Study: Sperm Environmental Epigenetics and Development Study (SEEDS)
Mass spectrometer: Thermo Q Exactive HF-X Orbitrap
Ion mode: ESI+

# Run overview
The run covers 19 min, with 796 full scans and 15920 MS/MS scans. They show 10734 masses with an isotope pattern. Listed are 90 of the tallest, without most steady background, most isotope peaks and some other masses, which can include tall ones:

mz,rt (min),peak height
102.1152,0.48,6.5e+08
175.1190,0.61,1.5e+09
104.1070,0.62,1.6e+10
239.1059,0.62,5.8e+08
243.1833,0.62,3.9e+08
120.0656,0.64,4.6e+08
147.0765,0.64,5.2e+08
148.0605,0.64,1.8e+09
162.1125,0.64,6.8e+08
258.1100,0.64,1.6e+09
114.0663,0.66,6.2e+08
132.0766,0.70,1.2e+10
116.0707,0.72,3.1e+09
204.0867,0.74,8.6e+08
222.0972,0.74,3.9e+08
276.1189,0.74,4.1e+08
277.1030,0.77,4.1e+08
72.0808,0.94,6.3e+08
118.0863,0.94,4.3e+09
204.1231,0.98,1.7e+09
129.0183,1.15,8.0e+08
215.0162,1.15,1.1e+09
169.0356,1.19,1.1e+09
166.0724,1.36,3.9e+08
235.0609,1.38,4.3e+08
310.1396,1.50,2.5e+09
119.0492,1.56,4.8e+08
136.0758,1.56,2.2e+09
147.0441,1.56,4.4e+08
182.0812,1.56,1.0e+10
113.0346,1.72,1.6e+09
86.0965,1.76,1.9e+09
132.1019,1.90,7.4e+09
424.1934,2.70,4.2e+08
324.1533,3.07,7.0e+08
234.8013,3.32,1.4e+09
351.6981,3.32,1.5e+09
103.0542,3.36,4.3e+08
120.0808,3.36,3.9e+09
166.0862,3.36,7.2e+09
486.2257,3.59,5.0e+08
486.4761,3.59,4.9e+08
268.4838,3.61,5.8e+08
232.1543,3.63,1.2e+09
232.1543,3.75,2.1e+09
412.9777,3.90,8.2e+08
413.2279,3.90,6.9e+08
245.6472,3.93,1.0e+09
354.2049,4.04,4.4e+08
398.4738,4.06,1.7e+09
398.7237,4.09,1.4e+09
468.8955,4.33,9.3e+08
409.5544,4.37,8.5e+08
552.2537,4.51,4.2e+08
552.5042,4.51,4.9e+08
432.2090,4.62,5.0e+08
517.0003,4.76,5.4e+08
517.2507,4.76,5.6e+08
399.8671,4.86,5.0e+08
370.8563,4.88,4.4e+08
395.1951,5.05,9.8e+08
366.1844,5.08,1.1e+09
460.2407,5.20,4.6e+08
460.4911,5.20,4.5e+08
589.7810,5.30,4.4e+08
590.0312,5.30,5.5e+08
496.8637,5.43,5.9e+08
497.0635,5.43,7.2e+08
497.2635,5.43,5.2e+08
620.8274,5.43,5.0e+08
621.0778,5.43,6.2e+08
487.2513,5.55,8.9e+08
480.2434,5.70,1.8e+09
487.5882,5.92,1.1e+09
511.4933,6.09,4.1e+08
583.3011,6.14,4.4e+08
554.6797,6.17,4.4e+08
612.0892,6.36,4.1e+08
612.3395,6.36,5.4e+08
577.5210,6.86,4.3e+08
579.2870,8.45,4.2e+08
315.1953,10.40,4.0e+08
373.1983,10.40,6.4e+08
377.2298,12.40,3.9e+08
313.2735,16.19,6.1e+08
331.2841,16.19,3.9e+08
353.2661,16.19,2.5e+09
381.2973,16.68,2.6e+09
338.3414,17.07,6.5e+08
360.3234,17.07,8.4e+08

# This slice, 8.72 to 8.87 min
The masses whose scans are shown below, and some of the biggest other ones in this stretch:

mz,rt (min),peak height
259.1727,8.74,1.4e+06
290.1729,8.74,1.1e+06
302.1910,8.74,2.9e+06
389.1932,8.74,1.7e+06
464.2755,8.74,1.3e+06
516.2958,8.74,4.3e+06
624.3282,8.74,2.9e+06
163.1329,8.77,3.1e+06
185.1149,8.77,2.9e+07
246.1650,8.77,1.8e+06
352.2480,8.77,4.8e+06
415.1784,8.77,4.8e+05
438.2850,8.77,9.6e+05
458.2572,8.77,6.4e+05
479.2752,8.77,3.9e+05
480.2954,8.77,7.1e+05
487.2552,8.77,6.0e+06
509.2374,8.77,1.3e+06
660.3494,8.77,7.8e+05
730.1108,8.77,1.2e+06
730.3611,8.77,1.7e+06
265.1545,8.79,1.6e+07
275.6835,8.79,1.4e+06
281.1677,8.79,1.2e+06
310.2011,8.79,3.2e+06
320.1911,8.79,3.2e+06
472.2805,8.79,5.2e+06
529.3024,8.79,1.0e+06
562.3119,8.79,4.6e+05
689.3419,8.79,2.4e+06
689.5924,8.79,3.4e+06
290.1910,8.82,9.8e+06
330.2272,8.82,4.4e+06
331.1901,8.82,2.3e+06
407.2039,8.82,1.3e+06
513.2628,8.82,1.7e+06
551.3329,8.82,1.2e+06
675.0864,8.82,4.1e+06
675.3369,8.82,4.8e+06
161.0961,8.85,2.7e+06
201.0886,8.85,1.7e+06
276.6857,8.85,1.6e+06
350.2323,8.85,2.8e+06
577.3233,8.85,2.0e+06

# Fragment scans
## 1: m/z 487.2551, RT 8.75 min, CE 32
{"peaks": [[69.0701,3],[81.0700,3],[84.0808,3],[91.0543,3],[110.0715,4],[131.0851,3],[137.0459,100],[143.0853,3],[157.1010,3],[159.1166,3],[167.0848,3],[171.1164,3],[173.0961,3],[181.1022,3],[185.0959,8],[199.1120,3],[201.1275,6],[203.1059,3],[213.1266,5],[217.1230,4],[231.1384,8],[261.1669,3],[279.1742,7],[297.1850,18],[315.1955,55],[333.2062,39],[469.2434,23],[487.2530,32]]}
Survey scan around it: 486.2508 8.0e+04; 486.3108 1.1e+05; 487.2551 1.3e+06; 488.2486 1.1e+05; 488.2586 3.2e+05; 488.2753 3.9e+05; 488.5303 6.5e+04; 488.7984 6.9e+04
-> C25H35N4O6+; most likely C25H34N4O6 as [M+H]+. No structure assigned. This scan alone may not settle the call. Estimated probability 0.75.
Peak assignments: 137.0459: C5H5N4O+; 185.0959: C13H13O+; 201.1275: C14H17O+; 231.1384: C15H19O2+; 279.1742: C20H23O+; 297.1850: C20H25O2+; 315.1955: C20H27O3+; 333.2062: C20H29O4+; 469.2434: C25H33N4O5+ loss of H2O; 487.2530: C25H35N4O6+ (precursor)

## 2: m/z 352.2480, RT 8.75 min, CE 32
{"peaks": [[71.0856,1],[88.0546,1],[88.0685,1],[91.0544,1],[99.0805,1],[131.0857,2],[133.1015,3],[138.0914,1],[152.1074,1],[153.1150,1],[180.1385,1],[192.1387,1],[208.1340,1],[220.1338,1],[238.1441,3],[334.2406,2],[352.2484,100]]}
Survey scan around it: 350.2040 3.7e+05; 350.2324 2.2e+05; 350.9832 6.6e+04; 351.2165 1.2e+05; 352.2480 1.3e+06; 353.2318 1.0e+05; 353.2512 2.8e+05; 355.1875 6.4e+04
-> The ion is C20H34NO4+. Estimated probability 0.99.
Peak assignments: 71.0856: C5H11+; 91.0544: C7H7+; 99.0805: C6H11O+; 131.0857: C10H11+; 133.1015: C10H13+; 138.0914: C8H12NO+; 152.1074: C9H14NO+; 180.1385: C11H18NO+; 192.1387: C12H18NO+; 208.1340: C12H18NO2+; 220.1338: C13H18NO2+; 238.1441: C13H20NO3+; 352.2484: C20H34NO4+ (precursor)

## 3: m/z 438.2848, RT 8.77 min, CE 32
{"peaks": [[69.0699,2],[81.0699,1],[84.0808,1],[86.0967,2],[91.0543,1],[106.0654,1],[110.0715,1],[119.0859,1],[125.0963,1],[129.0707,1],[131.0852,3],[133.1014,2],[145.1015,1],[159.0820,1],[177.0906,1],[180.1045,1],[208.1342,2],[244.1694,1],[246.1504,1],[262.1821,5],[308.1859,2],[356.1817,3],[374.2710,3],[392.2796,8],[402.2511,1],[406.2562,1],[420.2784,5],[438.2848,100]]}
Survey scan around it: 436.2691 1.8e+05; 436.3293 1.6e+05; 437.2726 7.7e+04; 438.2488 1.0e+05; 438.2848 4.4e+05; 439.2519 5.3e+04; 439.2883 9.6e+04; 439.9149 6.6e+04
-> The ion is C24H40NO6+. Estimated probability 0.97.
Peak assignments: 69.0699: C5H9+; 81.0699: C6H9+; 84.0808: C5H10N+; 86.0967: C5H12N+; 91.0543: C7H7+; 106.0654: C7H8N+; 119.0859: C9H11+; 125.0963: C8H13O+; 129.0707: C10H9+; 131.0852: C10H11+; 133.1014: C10H13+; 145.1015: C11H13+; 177.0906: C11H13O2+; 208.1342: C12H18NO2+; 244.1694: C16H22NO+; 308.1859: C17H26NO4+; 392.2796: C23H38NO4+ loss of CH2O2; 438.2848: C24H40NO6+ (precursor)

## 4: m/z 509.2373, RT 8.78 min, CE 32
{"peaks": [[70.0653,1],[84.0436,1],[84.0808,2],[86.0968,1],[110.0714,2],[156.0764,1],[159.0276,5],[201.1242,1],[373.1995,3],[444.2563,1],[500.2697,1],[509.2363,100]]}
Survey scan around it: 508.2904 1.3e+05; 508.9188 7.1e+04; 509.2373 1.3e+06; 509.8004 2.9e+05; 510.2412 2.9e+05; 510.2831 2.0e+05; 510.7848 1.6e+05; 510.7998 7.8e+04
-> Comes out with scan 1, and together they fit one molecule, C25H34N4O6, as [M+H]+ there and [M+Na]+ here. So this ion is probably C25H34N4NaO6+.
Peak assignments: 70.0653: C4H8N+; 84.0436: C4H6NO+; 84.0808: C5H10N+; 86.0968: C5H12N+; 110.0714: C5H8N3+; 156.0764: C6H10N3O2+; 159.0276: C5H4N4NaO+; 509.2363: C25H34N4NaO6+ (precursor)

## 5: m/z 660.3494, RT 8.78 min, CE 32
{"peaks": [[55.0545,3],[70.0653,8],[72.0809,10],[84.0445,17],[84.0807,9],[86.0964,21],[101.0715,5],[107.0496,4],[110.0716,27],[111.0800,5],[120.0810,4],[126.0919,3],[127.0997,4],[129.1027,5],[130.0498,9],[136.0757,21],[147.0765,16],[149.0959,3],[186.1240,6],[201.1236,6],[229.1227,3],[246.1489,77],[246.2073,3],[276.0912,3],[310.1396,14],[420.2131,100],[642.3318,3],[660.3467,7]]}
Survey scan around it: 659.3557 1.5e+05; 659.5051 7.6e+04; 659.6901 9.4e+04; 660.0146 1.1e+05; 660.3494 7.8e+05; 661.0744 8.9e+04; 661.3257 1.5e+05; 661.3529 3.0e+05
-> Formula candidates: C34H50N3O10+, score 0.28. Fragments with one fitting formula: 147.0765 C5H11N2O3+, 136.0757 C8H10NO+, 130.0498 C5H8NO3+, 110.0716 C5H8N3+, 101.0715 C4H9N2O+, 86.0964 C5H12N+, 84.0807 C5H10N+, 84.0445 C4H6NO+, 72.0809 C4H10N+, 70.0653 C4H8N+. Commonly read as 136.0757 (tyrosine immonium), 110.0716 (histidine immonium), 86.0964 (leucine or isoleucine immonium), though other structures fit.

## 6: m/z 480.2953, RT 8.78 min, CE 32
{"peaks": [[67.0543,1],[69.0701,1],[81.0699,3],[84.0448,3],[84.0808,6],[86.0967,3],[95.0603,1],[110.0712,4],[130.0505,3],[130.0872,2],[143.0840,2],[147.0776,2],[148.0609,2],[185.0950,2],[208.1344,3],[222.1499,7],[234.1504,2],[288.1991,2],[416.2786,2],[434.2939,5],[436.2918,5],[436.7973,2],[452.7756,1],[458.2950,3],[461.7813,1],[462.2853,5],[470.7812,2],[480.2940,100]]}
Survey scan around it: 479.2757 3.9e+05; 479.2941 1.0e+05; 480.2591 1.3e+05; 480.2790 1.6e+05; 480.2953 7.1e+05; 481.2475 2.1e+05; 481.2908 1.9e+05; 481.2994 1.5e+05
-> Ion formula probably C26H42NO7+. Estimated probability 0.58.
Peak assignments: 67.0543: C5H7+; 69.0701: C5H9+; 81.0699: C6H9+; 84.0448: C4H6NO+; 84.0808: C5H10N+; 86.0967: C5H12N+; 130.0505: C5H8NO3+; 130.0872: C6H12NO2+; 148.0609: C5H10NO4+; 208.1344: C12H18NO2+; 222.1499: C13H20NO2+; 416.2786: C25H38NO4+ loss of CH2O2 + H2O; 462.2853: C26H40NO6+ loss of H2O; 480.2940: C26H42NO7+ (precursor)
Possible structures for C26H41NO7 [M+H]+ (probability): C=CC1(C)CC(=O)C2(O)C(C)(O1)C(OC(=O)CN1CCCC1)C(O)C1C(C)(C)CCC(O)C12C, p=0.15; C=CC1(C)CC(=O)C2(O)C(C)(O1)C(O)C(OC(=O)CN1CCCC1)C1C(C)(C)CCC(O)C12C, p=0.08; other, p=0.77

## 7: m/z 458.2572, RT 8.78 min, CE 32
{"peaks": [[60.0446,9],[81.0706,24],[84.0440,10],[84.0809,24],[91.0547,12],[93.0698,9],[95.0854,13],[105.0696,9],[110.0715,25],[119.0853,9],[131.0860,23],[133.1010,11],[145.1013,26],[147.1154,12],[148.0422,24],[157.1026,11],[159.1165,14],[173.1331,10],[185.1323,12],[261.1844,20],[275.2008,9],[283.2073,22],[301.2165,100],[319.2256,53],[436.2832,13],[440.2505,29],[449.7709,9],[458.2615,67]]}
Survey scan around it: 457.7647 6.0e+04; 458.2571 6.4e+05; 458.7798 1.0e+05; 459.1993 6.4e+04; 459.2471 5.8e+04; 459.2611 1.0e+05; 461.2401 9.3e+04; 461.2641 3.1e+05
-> Formula candidates: C26H37ClN3O2+, score 0.60. The first would be C26H36ClN3O2 as [M+H]+. Under C26H37ClN3O2+: fragment formulas: 301.2165 C20H29O2+, 275.2008 C18H27O2+, 261.1844 C17H25O2+, 185.1323 C14H17+, 173.1331 C13H17+, 159.1165 C12H15+, 145.1013 C11H13+, 133.1010 C10H13+, 131.0860 C10H11+, 119.0853 C9H11+, 110.0715 C5H8N3+, 105.0696 C8H9+, 95.0854 C7H11+, 93.0698 C7H9+, 91.0547 C7H7+, 84.0809 C5H10N+, 84.0440 C4H6NO+, 81.0706 C6H9+, 60.0446 C2H6NO+.

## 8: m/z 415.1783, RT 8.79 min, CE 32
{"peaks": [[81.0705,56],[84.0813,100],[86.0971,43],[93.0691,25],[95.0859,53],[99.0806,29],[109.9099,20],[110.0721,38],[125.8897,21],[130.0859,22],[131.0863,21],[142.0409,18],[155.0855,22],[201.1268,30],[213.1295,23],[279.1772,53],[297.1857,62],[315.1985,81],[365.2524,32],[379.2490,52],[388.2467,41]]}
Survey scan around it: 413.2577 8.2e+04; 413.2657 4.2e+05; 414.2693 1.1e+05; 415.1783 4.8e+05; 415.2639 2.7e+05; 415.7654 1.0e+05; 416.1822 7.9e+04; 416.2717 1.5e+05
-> Fragments with one fitting formula: 155.0855 C12H11+, 99.0806 C6H11O+, 95.0859 C7H11+, 86.0971 C5H12N+, 84.0813 C5H10N+, 81.0705 C6H9+. Commonly read as 86.0971 (leucine or isoleucine immonium), 84.0813 (lysine or pipecolate immonium), though other structures fit.

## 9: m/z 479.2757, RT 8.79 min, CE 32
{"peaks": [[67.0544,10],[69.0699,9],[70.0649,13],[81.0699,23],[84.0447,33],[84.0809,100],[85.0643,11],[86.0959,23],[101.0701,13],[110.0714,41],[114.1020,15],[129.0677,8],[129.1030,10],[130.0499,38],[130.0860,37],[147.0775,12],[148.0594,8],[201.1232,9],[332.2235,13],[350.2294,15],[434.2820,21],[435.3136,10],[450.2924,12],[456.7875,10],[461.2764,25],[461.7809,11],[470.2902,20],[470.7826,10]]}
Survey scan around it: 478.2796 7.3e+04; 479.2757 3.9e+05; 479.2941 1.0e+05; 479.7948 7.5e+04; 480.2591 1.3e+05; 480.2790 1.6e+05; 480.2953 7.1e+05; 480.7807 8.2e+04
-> Fragments with one fitting formula: 130.0860 C6H12NO2+, 130.0499 C5H8NO3+, 110.0714 C5H8N3+, 84.0809 C5H10N+, 84.0447 C4H6NO+, 81.0699 C6H9+, 70.0649 C4H8N+, 69.0699 C5H9+, 67.0544 C5H7+. Commonly read as 110.0714 (histidine immonium), 84.0809 (lysine or pipecolate immonium), 84.0447 (glutamate or glutamine fragment), though other structures fit.

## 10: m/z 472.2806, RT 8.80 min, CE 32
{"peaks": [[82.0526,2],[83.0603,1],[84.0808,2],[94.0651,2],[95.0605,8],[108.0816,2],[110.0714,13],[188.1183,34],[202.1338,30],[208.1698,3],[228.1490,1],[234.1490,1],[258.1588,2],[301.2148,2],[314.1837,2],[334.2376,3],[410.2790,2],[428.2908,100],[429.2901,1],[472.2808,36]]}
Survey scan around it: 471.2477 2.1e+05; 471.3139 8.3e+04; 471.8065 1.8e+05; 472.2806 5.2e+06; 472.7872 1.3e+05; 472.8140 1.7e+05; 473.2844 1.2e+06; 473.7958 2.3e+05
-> Ion formula probably C26H38N3O5+. Estimated probability 0.66.
Peak assignments: 95.0605: C5H7N2+; 110.0714: C5H8N3+; 188.1183: C11H14N3+; 202.1338: C12H16N3+; 428.2908: C25H38N3O3+ loss of CO2; 472.2808: C26H38N3O5+ (precursor)

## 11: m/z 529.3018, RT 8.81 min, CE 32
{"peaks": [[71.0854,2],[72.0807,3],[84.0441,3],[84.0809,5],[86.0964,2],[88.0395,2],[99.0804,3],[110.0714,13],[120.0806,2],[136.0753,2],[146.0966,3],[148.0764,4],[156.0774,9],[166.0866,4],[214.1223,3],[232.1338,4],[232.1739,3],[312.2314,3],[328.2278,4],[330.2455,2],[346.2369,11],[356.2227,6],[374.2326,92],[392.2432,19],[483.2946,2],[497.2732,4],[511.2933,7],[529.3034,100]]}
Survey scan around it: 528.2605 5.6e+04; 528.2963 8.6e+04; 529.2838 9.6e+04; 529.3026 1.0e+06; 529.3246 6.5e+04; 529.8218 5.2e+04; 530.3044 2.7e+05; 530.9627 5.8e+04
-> Ion formula probably C28H41N4O6+. Another ion of the same compound would help confirm this. Estimated probability 0.73.
Peak assignments: 84.0809: C5H10N+; 110.0714: C5H8N3+; 148.0764: C9H10NO+; 156.0774: C6H10N3O2+; 166.0866: C9H12NO2+; 232.1338: C14H18NO2+; 328.2278: C21H30NO2+; 356.2227: C22H30NO3+; 374.2326: C22H32NO4+; 392.2432: C22H34NO5+; 511.2933: C28H39N4O5+ loss of H2O; 529.3034: C28H41N4O6+ (precursor)

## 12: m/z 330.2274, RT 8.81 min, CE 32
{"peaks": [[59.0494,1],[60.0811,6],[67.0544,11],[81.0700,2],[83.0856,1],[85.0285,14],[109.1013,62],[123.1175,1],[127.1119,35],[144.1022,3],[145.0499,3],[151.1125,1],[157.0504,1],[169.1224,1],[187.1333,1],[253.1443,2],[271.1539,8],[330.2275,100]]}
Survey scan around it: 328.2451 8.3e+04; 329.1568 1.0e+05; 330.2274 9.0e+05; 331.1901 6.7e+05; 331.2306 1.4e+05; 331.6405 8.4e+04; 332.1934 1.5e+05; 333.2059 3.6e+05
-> C17H32NO5+; most likely C17H31NO5 as [M+H]+. No structure assigned. Estimated probability 0.90.
Peak assignments: 60.0811: C3H10N+; 67.0544: C5H7+; 85.0285: C4H5O2+; 109.1013: C8H13+; 127.1119: C8H15O+; 144.1022: C7H14NO2+; 145.0499: C6H9O4+; 271.1539: C14H23O5+ loss of C3H9N; 330.2275: C17H32NO5+ (precursor)

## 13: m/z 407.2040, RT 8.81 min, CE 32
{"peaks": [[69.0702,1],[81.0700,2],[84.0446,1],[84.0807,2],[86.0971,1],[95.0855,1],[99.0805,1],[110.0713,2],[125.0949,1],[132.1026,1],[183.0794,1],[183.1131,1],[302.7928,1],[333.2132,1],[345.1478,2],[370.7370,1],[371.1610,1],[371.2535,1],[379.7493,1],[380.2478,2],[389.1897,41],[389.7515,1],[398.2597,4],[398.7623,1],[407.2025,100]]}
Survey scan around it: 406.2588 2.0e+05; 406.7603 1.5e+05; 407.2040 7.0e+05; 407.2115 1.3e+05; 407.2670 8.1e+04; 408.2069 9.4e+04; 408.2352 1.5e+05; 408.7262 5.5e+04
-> Ion formula probably C20H32NaO7+. Another ion of the same compound would help confirm this.

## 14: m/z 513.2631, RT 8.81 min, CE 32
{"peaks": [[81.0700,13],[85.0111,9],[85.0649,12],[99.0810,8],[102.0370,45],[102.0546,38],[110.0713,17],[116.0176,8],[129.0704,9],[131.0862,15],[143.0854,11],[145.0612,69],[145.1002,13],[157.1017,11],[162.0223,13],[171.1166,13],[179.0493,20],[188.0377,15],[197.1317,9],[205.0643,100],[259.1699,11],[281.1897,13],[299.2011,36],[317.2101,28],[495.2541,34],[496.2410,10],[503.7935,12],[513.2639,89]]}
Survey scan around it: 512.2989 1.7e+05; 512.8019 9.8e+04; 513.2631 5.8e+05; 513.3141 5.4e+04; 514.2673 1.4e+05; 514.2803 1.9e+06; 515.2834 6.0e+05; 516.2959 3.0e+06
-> Ion formula probably C25H41N2O7S+. Estimated probability 0.63.
Peak assignments: 81.0700: C6H9+; 85.0111: C4H5S+; 85.0649: C5H9O+; 99.0810: C6H11O+; 102.0370: C4H8NS+; 102.0546: C4H8NO2+; 129.0704: C10H9+; 131.0862: C10H11+; 143.0854: C11H11+; 145.0612: C5H9N2O3+; 157.1017: C12H13+; 162.0223: C5H8NO3S+; 171.1166: C13H15+; 188.0377: C7H10NO3S+; 259.1699: C17H23O2+; 299.2011: C20H27O2+; 495.2541: C25H39N2O6S+ loss of H2O; 513.2639: C25H41N2O7S+ (precursor)

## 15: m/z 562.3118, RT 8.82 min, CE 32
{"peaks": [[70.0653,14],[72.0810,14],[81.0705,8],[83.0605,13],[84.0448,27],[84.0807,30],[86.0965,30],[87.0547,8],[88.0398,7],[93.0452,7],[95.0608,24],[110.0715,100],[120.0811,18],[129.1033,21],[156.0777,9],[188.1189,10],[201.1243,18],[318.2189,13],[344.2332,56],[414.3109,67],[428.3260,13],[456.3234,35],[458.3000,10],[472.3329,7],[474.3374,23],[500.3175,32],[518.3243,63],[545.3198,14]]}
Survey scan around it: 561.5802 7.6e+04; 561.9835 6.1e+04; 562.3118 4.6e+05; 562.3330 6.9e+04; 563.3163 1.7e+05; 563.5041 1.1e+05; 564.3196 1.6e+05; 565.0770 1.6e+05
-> Formula candidates: C29H44N3O8+, score 0.54. The first would be C29H43N3O8 as [M+H]+. Under C29H44N3O8+: assigned ions: 518.3243 C28H44N3O6+, 456.3234 C27H42N3O3+, 414.3109 C25H40N3O2+, 344.2332 C20H30N3O2+, 201.1243 C9H17N2O3+, 188.1189 C11H14N3+, 156.0777 C6H10N3O2+, 129.1033 C6H13N2O+, 120.0811 C8H10N+, 110.0715 C5H8N3+, 95.0608 C5H7N2+, 93.0452 C5H5N2+, 88.0398 C3H6NO2+, 87.0547 C3H7N2O+, 86.0965 C5H12N+, 84.0807 C5H10N+, 84.0448 C4H6NO+, 83.0605 C4H7N2+, 81.0705 C6H9+, 72.0810 C4H10N+, 70.0653 C4H8N+.

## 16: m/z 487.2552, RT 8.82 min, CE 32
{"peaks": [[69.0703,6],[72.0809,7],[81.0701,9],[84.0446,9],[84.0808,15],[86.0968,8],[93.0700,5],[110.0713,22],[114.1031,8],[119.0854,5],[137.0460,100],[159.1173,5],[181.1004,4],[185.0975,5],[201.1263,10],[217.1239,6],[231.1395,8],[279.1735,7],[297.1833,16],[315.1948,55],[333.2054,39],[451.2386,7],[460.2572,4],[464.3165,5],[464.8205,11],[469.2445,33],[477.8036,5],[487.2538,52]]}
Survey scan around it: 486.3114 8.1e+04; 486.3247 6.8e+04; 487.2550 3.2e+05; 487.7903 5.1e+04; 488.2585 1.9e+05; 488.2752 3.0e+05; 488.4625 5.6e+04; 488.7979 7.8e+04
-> C25H35N4O6+; most likely C25H34N4O6 as [M+H]+. No structure assigned. This scan alone may not settle the call. Estimated probability 0.75.
Peak assignments: 69.0703: C5H9+; 72.0809: C4H10N+; 81.0701: C6H9+; 84.0446: C4H6NO+; 84.0808: C5H10N+; 86.0968: C5H12N+; 93.0700: C7H9+; 110.0713: C5H8N3+; 114.1031: C5H12N3+; 119.0854: C9H11+; 137.0460: C5H5N4O+; 159.1173: C12H15+; 181.1004: C14H13+; 201.1263: C12H15N3+•; 297.1833: C18H23N3O+•; 469.2445: C25H33N4O5+ loss of H2O; 487.2538: C25H35N4O6+ (precursor)

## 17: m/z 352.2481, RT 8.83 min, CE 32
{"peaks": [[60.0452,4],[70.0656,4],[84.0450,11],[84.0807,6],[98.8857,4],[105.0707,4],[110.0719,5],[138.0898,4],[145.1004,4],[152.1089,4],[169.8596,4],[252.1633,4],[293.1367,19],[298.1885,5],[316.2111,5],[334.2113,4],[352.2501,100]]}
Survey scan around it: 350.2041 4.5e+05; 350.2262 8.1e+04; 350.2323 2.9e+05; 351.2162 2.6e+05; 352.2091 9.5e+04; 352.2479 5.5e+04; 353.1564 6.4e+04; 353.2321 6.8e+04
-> The ion is C20H34NO4+. This scan alone may not settle the call. The spectrum may be mixed.

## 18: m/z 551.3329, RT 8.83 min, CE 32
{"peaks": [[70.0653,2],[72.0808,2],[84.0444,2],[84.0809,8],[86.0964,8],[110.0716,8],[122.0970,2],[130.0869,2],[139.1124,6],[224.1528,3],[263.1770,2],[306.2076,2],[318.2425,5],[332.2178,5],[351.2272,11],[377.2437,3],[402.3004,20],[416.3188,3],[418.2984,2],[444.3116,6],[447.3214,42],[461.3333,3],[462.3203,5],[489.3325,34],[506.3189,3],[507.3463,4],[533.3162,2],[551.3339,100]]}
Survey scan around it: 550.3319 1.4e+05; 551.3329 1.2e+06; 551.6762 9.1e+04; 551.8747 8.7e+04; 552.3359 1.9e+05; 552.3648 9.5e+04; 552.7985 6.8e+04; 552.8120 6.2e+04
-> Fragments with one fitting formula: 139.1124 C9H15O+, 130.0869 C6H12NO2+, 122.0970 C8H12N+, 110.0716 C5H8N3+, 86.0964 C5H12N+, 84.0809 C5H10N+, 84.0444 C4H6NO+, 72.0808 C4H10N+. Commonly read as 110.0716 (histidine immonium), 86.0964 (leucine or isoleucine immonium), 84.0809 (lysine or pipecolate immonium), though other structures fit.

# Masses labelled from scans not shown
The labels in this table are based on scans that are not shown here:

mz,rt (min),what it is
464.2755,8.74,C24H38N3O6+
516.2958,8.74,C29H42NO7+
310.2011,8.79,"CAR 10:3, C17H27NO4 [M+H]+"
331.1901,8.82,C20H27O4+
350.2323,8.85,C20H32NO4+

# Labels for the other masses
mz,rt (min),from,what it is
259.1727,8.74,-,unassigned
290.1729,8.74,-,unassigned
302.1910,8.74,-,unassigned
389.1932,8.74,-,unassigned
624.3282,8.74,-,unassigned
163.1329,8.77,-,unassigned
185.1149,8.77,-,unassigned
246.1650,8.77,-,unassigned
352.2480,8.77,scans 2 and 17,C20H34NO4+
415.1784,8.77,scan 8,unassigned
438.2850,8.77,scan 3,C24H40NO6+
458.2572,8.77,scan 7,unassigned
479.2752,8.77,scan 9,unassigned
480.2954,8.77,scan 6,tentatively C26H42NO7+
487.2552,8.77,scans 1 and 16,probably C25H34N4O6 [M+H]+
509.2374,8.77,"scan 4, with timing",probably [M+Na]+ of the molecule that gives 487.2552 (C25H34N4O6)
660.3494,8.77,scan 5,unassigned
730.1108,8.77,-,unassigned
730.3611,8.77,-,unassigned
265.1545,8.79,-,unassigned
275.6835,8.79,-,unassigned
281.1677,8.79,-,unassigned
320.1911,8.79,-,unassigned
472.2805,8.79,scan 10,tentatively C26H38N3O5+
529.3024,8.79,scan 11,tentatively C28H41N4O6+
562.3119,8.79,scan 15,unassigned
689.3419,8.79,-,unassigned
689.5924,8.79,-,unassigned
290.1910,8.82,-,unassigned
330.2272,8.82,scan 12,probably C17H31NO5 [M+H]+
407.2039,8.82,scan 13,tentatively C20H32NaO7+
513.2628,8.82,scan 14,tentatively C25H41N2O7S+
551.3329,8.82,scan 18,unassigned
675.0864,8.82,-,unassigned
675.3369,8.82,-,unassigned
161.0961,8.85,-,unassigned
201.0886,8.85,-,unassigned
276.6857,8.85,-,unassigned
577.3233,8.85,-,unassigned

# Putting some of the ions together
- At 8.77 min, 2 masses probably come from one molecule, C25H34N4O6: 487.2552 [M+H]+ and 509.2374 [M+Na]+.